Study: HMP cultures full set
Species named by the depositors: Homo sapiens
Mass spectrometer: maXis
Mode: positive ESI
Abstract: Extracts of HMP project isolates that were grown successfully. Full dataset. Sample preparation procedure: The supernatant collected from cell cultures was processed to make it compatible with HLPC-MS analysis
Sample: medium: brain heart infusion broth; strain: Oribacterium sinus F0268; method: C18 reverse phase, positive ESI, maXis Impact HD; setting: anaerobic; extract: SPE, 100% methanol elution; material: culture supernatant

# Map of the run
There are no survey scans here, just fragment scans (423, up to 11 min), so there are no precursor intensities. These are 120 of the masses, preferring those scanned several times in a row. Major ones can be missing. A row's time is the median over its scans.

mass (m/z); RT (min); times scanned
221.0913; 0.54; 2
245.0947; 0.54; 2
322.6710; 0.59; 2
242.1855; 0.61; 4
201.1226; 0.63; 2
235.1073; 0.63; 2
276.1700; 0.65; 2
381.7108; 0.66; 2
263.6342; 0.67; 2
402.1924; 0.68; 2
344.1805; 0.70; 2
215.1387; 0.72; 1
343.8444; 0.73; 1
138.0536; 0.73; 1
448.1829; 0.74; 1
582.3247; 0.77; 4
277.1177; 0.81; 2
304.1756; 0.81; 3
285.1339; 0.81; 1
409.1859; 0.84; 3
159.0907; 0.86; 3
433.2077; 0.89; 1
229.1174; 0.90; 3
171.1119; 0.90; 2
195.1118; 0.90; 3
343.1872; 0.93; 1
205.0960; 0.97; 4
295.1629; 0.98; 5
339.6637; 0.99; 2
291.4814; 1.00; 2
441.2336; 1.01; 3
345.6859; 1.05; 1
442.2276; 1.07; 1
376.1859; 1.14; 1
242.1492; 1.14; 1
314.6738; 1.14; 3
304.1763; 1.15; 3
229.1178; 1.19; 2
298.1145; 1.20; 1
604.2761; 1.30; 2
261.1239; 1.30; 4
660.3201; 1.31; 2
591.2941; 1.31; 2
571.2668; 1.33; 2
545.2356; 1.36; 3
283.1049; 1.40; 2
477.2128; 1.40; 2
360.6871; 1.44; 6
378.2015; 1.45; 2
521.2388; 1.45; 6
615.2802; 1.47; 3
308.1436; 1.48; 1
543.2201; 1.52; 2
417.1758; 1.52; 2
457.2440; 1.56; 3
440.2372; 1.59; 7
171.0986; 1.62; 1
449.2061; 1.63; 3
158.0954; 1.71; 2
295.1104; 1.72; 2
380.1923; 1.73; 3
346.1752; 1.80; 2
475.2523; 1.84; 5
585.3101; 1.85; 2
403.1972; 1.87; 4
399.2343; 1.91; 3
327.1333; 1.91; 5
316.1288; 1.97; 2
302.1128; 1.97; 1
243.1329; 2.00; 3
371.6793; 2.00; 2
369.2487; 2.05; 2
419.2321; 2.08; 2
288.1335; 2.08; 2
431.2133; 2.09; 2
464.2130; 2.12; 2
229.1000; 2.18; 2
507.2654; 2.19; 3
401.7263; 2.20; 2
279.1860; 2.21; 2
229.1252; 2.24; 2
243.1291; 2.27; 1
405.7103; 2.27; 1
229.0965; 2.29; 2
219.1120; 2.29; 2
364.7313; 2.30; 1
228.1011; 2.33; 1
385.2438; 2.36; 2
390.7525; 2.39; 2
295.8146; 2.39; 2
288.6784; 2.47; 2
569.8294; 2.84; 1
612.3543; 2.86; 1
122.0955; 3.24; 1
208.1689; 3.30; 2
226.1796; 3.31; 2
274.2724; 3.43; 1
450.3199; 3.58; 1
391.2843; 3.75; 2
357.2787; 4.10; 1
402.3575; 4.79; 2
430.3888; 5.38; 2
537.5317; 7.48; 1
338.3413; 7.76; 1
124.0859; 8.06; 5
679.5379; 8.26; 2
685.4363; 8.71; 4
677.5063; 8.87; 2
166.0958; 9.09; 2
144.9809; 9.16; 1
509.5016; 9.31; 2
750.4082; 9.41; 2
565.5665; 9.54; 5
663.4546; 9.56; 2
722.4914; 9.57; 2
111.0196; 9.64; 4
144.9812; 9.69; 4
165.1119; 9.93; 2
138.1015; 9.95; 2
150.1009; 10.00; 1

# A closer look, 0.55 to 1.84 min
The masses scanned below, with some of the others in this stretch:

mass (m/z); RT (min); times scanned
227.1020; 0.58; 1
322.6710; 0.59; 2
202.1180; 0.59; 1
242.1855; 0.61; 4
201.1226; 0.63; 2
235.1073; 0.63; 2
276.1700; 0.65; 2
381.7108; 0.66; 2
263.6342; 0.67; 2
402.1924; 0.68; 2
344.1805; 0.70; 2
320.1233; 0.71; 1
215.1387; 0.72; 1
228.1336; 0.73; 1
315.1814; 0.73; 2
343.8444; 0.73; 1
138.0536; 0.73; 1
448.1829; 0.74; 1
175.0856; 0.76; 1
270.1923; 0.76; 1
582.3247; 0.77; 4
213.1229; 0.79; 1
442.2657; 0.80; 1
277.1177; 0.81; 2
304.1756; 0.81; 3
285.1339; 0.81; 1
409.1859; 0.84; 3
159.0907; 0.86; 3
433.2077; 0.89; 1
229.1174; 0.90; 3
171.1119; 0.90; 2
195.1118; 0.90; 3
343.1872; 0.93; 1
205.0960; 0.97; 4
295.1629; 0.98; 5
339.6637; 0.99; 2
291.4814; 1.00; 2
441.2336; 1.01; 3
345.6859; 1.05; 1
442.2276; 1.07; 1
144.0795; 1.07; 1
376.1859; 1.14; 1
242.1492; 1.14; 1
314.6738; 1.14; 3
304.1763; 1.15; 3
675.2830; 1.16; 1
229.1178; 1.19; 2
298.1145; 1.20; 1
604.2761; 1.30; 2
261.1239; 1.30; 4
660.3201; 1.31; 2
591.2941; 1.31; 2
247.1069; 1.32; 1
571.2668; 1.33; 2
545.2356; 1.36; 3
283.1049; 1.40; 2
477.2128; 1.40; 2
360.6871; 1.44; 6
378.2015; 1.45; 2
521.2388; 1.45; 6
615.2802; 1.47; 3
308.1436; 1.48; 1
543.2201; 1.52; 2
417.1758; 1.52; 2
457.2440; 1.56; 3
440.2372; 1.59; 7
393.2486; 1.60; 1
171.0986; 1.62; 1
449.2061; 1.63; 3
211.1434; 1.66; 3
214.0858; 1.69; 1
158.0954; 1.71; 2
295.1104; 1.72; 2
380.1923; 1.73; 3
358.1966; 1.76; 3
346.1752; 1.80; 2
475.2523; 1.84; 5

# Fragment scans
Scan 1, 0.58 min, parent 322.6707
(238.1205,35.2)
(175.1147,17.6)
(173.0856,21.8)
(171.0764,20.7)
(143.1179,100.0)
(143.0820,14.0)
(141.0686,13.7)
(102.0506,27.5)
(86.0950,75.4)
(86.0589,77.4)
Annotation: By mass alone: 86.0950 C5H12N+, 86.0589 C4H8NO+.

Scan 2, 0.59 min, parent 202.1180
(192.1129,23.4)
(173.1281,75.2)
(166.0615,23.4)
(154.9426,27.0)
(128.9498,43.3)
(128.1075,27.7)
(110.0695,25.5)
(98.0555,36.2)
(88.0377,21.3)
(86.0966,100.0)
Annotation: By mass alone: 128.1075 C7H14NO+, 86.0966 C5H12N+.

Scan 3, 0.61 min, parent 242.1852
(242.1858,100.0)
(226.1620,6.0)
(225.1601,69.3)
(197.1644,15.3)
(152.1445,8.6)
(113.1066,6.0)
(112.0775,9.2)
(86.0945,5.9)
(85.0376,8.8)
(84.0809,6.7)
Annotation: Losses from the precursor: CH3NO to 197.1644. Likely formula C12H23N3O2 ([M+H]+, ion C12H24N3O2+). This scan alone may not settle the call. Confidence 0.76.

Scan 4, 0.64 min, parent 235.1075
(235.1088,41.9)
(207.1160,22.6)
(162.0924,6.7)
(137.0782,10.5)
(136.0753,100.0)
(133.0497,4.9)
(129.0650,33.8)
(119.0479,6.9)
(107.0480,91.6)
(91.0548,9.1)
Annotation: Assigned product ions: 136.0753 C8H10NO+, 129.0650 C5H9N2O2+, 107.0480 C7H7O+, 91.0548 C7H7+. [M+H]+ of C12H14N2O3; a weak lead is cyclo(L-Tyr-Ala), CC1NC(=O)C(Cc2ccc(O)cc2)NC1=O or something close to it. Confidence 0.66.

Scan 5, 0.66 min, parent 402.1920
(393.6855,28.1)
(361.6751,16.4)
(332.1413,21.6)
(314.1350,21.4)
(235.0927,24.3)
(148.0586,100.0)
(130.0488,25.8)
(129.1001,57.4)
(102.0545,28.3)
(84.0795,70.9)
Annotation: By mass alone: 102.0545 C4H8NO2+, 84.0795 C5H10N+.

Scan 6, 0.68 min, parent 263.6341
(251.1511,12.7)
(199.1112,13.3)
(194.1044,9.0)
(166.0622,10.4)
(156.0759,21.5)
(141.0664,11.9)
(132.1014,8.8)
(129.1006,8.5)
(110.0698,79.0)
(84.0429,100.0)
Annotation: No confident match or formula.

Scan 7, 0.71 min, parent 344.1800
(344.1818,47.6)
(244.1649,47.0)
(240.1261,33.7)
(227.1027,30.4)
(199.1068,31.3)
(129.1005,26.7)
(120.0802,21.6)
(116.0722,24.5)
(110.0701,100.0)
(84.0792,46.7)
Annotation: [M+H]+ of C15H25N3O6; a weak lead is Pro-Glu-Val, CC(C)C(NC(=O)C(CCC(=O)O)NC(=O)C1CCCN1)C(=O)O or something close to it. Confidence 0.57. Class: Carboxylic acids and derivatives. This scan alone may not settle the call.

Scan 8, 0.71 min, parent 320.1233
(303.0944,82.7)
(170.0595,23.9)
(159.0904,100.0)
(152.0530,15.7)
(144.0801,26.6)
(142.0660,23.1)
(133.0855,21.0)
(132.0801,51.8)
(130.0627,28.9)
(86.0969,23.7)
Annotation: Losses from the precursor: NH3 to 303.0944. Fragments: 303.0944 C15H15N2O5+, 159.0904 C10H11N2+, 144.0801 C10H10N+, 132.0801 C9H10N+. Likely formula C15H17N3O5 ([M+H]+, ion C15H18N3O5+). Confidence 0.75.
Ranked candidates for C15H17N3O5 [M+H]+:
- 0.38 Tryptophyl-Aspartate, NC(Cc1c[nH]c2ccccc12)C(=O)NC(CC(=O)O)C(=O)O
- 0.05 CC(NC(=O)C(N)Cc1c[nH]c2ccccc12)(C(=O)O)C(=O)O (in silico)
- 0.04 aspartyltryptophan, NC(CC(=O)O)C(=O)NC(Cc1c[nH]c2ccccc12)C(=O)O
- 0.53 none of these

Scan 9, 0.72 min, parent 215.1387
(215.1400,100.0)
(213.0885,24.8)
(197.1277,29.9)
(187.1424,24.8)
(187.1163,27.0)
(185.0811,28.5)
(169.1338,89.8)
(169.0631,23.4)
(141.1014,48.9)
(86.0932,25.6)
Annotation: Losses from the precursor: H2O to 197.1277, CO to 187.1424, CH2O2 to 169.1338. Fragments: 197.1277 C10H17N2O2+, 187.1424 C9H19N2O2+, 169.1338 C9H17N2O+, 141.1014 C7H13N2O+. Likely formula C10H18N2O3 ([M+H]+, ion C10H19N2O3+).

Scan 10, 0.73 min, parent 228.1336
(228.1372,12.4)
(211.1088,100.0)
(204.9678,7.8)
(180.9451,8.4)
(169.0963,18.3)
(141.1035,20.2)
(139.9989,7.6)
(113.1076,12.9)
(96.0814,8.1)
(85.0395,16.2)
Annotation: Assigned ions: 169.0963 C8H13N2O2+, 113.1076 C6H13N2+, 85.0395 C3H5N2O+. Likely formula C10H17N3O3 ([M+H]+, ion C10H18N3O3+).

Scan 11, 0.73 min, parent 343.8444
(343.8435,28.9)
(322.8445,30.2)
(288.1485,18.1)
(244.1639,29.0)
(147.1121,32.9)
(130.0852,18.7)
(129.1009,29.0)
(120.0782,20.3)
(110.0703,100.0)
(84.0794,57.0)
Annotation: By mass alone: 84.0794 C5H10N+.

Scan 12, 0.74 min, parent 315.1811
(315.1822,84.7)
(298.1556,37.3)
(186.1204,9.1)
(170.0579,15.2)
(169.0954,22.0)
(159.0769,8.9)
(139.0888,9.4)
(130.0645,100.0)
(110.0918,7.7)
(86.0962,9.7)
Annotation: Assigned product ions: 298.1556 C17H20N3O2+, 169.0954 C8H13N2O2+, 130.0645 C9H8N+. Likely formula C17H22N4O2 ([M+H]+, ion C17H23N4O2+). Confidence 0.83.

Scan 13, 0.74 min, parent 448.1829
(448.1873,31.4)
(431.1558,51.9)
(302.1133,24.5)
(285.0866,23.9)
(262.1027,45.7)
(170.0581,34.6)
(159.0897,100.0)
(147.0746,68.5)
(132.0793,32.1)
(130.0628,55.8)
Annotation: Losses from the precursor: NH3 to 431.1558. Peaks explained: 431.1558 C20H23N4O7+, 302.1133 C15H16N3O4+, 262.1027 C9H16N3O6+, 132.0793 C9H10N+. [M+H]+ of C20H25N5O7; a weak lead is NC(=O)CCC(NC(=O)C(CC(=O)O)NC(=O)C(N)Cc1c[nH]c2ccccc12)C(=O)O or something close to it. Confidence 0.68.

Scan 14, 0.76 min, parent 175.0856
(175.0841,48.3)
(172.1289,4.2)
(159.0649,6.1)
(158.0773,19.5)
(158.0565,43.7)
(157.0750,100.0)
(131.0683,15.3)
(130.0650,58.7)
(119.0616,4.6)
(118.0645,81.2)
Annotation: Losses from the precursor: H2O to 157.0750, CH3NO to 130.0650. Likely formula C10H10N2O ([M+H]+, ion C10H11N2O+). This scan alone may not settle the call. Confidence 0.86.
Ranked candidates for C10H10N2O [M+H]+:
- 0.31 2-amino-1-(1H-indol-3-yl)ethanone, NCC(=O)c1c[nH]c2ccccc12
- 0.69 none of these

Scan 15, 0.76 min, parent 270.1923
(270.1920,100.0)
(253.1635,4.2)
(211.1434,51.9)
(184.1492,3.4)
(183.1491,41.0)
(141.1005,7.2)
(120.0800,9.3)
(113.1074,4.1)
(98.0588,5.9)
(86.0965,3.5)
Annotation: Assigned ions: 211.1434 C11H19N2O2+, 183.1491 C10H19N2O+, 120.0800 C8H10N+, 98.0588 C5H8NO+. [M+H]+ of C12H23N5O2; a weak lead is cyclo(L-Leu-Arg), CC(C)CC1NC(=O)C(CCCNC(=N)N)NC1=O or something close to it. Confidence 0.59.

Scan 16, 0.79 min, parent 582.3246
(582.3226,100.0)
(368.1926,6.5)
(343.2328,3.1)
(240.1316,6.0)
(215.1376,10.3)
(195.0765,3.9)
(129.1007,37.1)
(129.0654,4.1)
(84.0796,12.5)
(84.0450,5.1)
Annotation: Likely formula C26H43N7O8 ([M+H]+, ion C26H44N7O8+). Confidence 0.96.

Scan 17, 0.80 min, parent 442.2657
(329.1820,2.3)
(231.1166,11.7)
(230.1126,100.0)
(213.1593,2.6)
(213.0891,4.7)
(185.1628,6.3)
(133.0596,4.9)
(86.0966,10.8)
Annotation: Peaks explained: 230.1126 C9H16N3O4+, 133.0596 C4H9N2O3+, 86.0966 C5H12N+. Likely formula C20H35N5O6 ([M+H]+, ion C20H36N5O6+). Confidence 0.98.
Ranked candidates for C20H35N5O6 [M+H]+:
- 0.10 CCC(C)C(N)C(=O)NC(C(=O)N1CCCC1C(=O)NC(CC(N)=O)C(=O)O)C(C)C (in silico)
- 0.07 CC(C)CC(N)C(=O)NC(C(=O)N1CCCC1C(=O)NC(CC(N)=O)C(=O)O)C(C)C (in silico)
- 0.83 none of these

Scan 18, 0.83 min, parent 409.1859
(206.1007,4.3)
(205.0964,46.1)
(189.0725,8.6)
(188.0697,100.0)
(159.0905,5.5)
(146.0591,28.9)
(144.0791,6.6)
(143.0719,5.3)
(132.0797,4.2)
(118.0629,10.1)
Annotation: Assigned product ions: 205.0964 C11H13N2O2+, 188.0697 C11H10NO2+, 159.0905 C10H11N2+, 146.0591 C9H8NO+, 132.0797 C9H10N+. The ion is C22H25N4O4+. Confidence 0.99.

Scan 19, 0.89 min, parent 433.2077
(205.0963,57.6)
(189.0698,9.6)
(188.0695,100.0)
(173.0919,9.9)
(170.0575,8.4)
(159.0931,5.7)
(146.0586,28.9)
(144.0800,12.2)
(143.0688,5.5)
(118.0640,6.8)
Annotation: Assigned product ions: 205.0963 C11H13N2O2+, 188.0695 C11H10NO2+. Likely formula C21H28N4O6 ([M+H]+, ion C21H29N4O6+). Confidence 0.95.

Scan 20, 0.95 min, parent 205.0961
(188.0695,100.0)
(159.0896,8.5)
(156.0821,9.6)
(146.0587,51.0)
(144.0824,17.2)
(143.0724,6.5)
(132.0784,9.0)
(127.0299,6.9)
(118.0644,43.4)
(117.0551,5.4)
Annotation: Neutral losses: H3N (ammonia) to 188.0695. C11H12N2O2, [M+H]+: Tryptophan or an isomer (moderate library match). NC(Cc1c[nH]c2ccccc12)C(=O)O

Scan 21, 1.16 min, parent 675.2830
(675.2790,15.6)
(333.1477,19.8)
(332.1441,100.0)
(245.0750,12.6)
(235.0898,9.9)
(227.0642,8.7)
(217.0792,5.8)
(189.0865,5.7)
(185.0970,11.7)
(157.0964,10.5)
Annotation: Fragments: 245.0750 C9H13N2O6+, 157.0964 C7H13N2O2+. Likely formula C27H42N6O14 ([M+H]+, ion C27H43N6O14+). Confidence 0.94.

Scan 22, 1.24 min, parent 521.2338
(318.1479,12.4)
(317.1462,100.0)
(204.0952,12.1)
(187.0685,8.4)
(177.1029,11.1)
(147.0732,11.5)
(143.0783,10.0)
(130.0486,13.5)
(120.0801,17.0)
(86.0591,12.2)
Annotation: Fragments: 177.1029 C10H13N2O+, 130.0486 C5H8NO3+, 120.0801 C8H10N+, 86.0591 C4H8NO+. Likely formula C23H32N6O8 ([M+H]+, ion C23H33N6O8+). Confidence 0.93.
Ranked candidates for C23H32N6O8 [M+H]+:
- 0.21 NCC(=O)NC(Cc1ccccc1)C(=O)N1CC(O)CC1C(=O)NCC(=O)NC(CCC(N)=O)C(=O)O (in silico)
- 0.79 none of these

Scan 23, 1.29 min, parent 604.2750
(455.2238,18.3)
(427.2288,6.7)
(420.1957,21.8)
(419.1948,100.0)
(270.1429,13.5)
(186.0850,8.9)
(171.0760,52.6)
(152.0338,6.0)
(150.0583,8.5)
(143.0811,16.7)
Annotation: Fragment formulas: 419.1948 C17H31N4O6S+, 171.0760 C7H11N2O3+, 152.0338 C7H6NO3+, 150.0583 C5H12NO2S+, 143.0811 C6H11N2O2+. Likely formula C24H41N7O9S ([M+H]+, ion C24H42N7O9S+). Confidence 0.92.
Ranked candidates for C24H41N7O9S [M+H]+:
- 0.19 CSCCC(NC(=O)C(NC(=O)CNC(=O)C1CC(O)CN1C(=O)C(CCC(N)=O)NC(=O)CN)C(C)C)C(=O)O (in silico)
- 0.81 none of these

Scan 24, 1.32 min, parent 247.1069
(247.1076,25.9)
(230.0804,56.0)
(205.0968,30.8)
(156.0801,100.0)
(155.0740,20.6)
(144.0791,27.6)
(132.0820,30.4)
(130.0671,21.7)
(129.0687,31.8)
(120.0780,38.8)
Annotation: Assigned ions: 230.0804 C13H12NO3+, 156.0801 C11H10N+. Likely formula C13H14N2O3 ([M+H]+, ion C13H15N2O3+). Confidence 0.90.
Ranked candidates for C13H14N2O3 [M+H]+:
- 0.50 O=C(O)C1Cc2c([nH]c3ccccc23)C(CO)N1
- 0.04 O=C(O)C1Cc2c([nH]c3ccccc23)CN1CO
- 0.03 N-Acetyltryptophan, CC(=O)NC(Cc1c[nH]c2ccccc12)C(=O)O
- 0.43 none of these

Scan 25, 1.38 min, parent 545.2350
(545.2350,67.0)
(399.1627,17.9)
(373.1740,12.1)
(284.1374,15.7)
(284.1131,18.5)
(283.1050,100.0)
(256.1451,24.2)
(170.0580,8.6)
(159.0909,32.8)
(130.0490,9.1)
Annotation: Assigned product ions: 373.1740 C20H25N2O5+, 284.1374 C16H18N3O2+, 159.0909 C10H11N2+, 130.0490 C5H8NO3+. Likely formula C25H32N6O8 ([M+H]+, ion C25H33N6O8+). Confidence 0.94.
Ranked candidates for C25H32N6O8 [M+H]+:
- 0.21 NC(=O)CCC(NC(=O)C(CC(=O)O)NC(=O)C(Cc1c[nH]c2ccccc12)NC(=O)C1CCCN1)C(=O)O (in silico)
- 0.79 none of these

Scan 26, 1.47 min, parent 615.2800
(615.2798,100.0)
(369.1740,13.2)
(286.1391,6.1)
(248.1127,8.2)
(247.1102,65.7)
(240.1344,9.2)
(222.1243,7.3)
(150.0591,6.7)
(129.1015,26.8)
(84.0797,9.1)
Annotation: Fragments: 240.1344 C11H18N3O3+, 129.1015 C6H13N2O+, 84.0797 C5H10N+. Likely formula C26H42N6O9S ([M+H]+, ion C26H43N6O9S+). Confidence 0.95.
Ranked candidates for C26H42N6O9S [M+H]+:
- 0.23 CSCCC(NC(=O)C1CCCN1C(=O)C(CCC(=O)O)NC(=O)C(CCCCN)NC(=O)C1CCC(=O)N1)C(=O)O (in silico)
- 0.77 none of these

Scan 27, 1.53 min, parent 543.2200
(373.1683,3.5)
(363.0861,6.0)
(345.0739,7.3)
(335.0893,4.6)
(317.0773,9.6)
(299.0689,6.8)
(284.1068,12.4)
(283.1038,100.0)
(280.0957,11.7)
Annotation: This mass peaks at the same time as that of scan 22, and the two masses fit one molecule, C23H32N6O8, as [M+H]+ there and [M+Na]+ here. Without that clue: The ion is C28H32N4NaO6+. Confidence 0.98. Class: Carboxylic acids and derivatives.

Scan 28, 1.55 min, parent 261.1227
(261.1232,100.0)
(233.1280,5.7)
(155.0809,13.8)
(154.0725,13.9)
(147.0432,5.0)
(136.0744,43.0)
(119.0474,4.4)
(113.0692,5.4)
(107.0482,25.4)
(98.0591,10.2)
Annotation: Diagnostic: 136.0744 tyrosine immonium, 107.0482 hydroxybenzyl. Formula C14H16N2O3, ion [M+H]+. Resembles cyclo(tyrosyl-prolyl) (O=C1C(Cc2ccc(O)cc2)N=C(O)C2CCCN12) but not peak for peak; possibly an isomer.

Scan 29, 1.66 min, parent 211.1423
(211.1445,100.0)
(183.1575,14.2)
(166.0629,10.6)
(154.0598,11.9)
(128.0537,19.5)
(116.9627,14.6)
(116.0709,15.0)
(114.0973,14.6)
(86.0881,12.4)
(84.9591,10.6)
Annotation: Best ion formula, uncertain: C11H19N2O2+. This scan alone may not settle the call.

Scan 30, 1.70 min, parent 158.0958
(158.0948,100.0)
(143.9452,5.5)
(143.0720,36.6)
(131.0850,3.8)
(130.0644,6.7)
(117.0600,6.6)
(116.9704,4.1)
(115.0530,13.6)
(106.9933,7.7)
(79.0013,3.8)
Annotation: Peaks explained: 131.0850 C10H11+, 130.0644 C9H8N+, 115.0530 C9H7+. Likely formula C11H11N ([M+H]+, ion C11H12N+). Confidence 0.96.
Ranked candidates for C11H11N [M+H]+:
- 0.16 2,6-Dimethylquinoline, Cc1ccc2nc(C)ccc2c1
- 0.03 5-ethenyl-2-methyl-1H-indole, C=Cc1ccc2[nH]c(C)cc2c1
- 0.81 none of these

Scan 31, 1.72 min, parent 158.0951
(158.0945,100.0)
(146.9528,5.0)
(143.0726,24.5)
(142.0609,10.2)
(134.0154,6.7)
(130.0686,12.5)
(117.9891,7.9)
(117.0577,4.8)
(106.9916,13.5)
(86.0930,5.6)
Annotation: The ion is C11H12N+. This scan alone may not settle the call.

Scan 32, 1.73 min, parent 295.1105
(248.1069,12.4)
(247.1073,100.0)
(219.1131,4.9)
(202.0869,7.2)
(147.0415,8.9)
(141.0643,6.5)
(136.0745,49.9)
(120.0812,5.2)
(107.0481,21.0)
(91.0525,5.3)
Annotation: Losses from the precursor: CH4S to 247.1073. Assigned product ions: 247.1073 C13H15N2O3+, 202.0869 C12H12NO2+, 136.0745 C8H10NO+, 107.0481 C7H7O+. Likely formula C14H18N2O3S ([M+H]+, ion C14H19N2O3S+). Confidence 0.85.
Ranked candidates for C14H18N2O3S [M+H]+:
- 0.50 CSCCC1NC(=O)C(Cc2ccc(O)cc2)NC1=O
- 0.50 none of these

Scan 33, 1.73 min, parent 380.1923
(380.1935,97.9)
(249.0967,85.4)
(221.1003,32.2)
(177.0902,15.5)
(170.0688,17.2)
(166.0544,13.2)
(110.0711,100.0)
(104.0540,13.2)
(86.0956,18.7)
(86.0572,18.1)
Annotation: Fragments: 249.0967 C11H13N4O3+, 110.0711 C5H8N3+. Likely formula C17H25N5O5 ([M+H]+, ion C17H26N5O5+). Confidence 0.80.
Ranked candidates for C17H25N5O5 [M+H]+:
- 0.05 COC(=O)C(NC(=O)C(Cc1cnc[nH]1)NC(=O)C1CCC(=O)N1)C(C)C (in silico)
- 0.03 CCC(C)C(NC(=O)C(Cc1cnc[nH]1)NC(=O)C1CCC(=O)N1)C(=O)O (in silico)
- 0.03 CC(C)CC(NC(=O)C(Cc1cnc[nH]1)NC(=O)C1CCC(=O)N1)C(=O)O (in silico)
- 0.89 none of these

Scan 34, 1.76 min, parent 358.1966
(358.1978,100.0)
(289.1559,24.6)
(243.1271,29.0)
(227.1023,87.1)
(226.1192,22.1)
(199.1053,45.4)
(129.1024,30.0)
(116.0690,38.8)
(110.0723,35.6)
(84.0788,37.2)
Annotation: Assigned ions: 227.1023 C10H15N2O4+, 129.1024 C6H13N2O+. Best ion formula, uncertain: C16H28N3O6+. Confidence 0.60.
Ranked candidates for C16H27N3O6 [M+H]+:
- 0.20 Pro-Glu-Ile, CCC(C)C(NC(=O)C(CCC(=O)O)NC(=O)C1CCCN1)C(=O)O
- 0.09 Ile-Glu-Pro, CCC(C)C(N)C(=O)NC(CCC(=O)O)C(=O)N1CCCC1C(=O)O
- 0.71 none of these

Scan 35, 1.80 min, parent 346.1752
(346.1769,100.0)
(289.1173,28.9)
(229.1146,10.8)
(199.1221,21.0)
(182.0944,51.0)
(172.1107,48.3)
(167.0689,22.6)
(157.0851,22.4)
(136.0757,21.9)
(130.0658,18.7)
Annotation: Fragments: 289.1173 C15H17N2O4+, 172.1107 C12H14N+, 167.0689 C9H11O3+. Best ion formula, uncertain: C18H24N3O4+. Confidence 0.61.

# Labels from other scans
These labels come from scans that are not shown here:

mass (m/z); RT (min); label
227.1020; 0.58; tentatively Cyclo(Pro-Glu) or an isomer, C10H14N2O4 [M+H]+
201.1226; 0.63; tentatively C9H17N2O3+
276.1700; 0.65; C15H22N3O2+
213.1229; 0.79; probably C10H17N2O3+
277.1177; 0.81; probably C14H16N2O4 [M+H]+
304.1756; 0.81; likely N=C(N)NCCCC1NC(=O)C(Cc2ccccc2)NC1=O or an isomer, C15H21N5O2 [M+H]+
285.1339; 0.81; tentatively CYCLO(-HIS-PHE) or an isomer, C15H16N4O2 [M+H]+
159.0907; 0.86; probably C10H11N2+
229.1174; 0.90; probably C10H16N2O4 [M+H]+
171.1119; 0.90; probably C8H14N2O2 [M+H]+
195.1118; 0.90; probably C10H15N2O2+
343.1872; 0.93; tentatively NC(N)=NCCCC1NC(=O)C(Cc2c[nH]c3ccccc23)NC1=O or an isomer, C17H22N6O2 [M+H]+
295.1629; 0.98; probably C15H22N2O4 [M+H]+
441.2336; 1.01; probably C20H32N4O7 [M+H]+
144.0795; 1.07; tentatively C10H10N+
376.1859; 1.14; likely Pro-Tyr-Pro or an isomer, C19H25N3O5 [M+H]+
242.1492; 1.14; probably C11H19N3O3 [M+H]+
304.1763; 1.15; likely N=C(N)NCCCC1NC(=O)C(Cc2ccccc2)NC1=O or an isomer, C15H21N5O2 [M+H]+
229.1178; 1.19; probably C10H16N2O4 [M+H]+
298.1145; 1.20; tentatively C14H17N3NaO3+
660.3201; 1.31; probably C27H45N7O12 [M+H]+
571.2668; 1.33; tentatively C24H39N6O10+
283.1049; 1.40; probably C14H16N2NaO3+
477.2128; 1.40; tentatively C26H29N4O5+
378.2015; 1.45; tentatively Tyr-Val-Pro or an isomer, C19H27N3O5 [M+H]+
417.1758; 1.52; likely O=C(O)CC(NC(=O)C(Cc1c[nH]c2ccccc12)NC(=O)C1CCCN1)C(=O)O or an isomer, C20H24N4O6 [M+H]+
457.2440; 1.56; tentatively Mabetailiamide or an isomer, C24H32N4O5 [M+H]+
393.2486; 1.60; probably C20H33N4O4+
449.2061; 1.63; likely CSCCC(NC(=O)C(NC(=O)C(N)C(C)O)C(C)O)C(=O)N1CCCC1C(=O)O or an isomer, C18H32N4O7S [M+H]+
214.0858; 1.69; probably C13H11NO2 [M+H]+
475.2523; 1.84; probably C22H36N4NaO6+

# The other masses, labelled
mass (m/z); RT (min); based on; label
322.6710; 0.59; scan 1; unknown
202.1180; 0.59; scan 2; unknown
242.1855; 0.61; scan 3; probably C12H23N3O2 [M+H]+
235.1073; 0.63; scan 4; tentatively cyclo(L-Tyr-Ala) or an isomer, C12H14N2O3 [M+H]+
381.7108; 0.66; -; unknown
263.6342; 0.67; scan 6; unknown
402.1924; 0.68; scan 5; unknown
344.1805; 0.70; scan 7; tentatively Pro-Glu-Val or an isomer, C15H25N3O6 [M+H]+
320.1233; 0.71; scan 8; probably C15H17N3O5 [M+H]+
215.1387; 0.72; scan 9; probably C10H18N2O3 [M+H]+
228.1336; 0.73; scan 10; probably C10H17N3O3 [M+H]+
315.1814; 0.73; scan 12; probably C17H22N4O2 [M+H]+
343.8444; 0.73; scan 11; unknown
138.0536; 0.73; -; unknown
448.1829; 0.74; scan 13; tentatively NC(=O)CCC(NC(=O)C(CC(=O)O)NC(=O)C(N)Cc1c[nH]c2ccccc12)C(=O)O or an isomer, C20H25N5O7 [M+H]+
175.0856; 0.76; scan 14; probably C10H10N2O [M+H]+
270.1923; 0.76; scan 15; tentatively cyclo(L-Leu-Arg) or an isomer, C12H23N5O2 [M+H]+
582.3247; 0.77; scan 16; probably C26H43N7O8 [M+H]+
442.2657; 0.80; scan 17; probably C20H35N5O6 [M+H]+
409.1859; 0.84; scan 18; C22H25N4O4+
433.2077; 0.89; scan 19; probably C21H28N4O6 [M+H]+
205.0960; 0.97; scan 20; tentatively Tryptophan or an isomer, C11H12N2O2 [M+H]+
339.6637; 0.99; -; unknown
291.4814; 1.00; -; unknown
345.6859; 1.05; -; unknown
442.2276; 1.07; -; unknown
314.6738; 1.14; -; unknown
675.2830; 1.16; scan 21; probably C27H42N6O14 [M+H]+
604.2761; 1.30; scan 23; probably C24H41N7O9S [M+H]+
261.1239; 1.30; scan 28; tentatively cyclo(tyrosyl-prolyl) or an isomer, C14H16N2O3 [M+H]+
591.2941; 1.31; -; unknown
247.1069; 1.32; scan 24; probably C13H14N2O3 [M+H]+
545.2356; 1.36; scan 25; probably C25H32N6O8 [M+H]+
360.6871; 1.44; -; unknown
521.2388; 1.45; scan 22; probably C23H32N6O8 [M+H]+
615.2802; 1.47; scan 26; probably C26H42N6O9S [M+H]+
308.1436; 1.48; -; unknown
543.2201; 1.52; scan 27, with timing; C28H32N4NaO6+, though it may just be [M+Na]+ of the molecule that gives 521.2388 (C23H32N6O8)
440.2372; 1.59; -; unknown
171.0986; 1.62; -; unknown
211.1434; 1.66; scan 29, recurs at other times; tentatively C11H19N2O2+ (perhaps background, or a peak's tail)
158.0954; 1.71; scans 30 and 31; probably C11H11N [M+H]+
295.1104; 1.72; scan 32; probably C14H18N2O3S [M+H]+
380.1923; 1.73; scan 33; probably C17H25N5O5 [M+H]+
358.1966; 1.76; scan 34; tentatively C16H28N3O6+
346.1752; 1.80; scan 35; tentatively C18H24N3O4+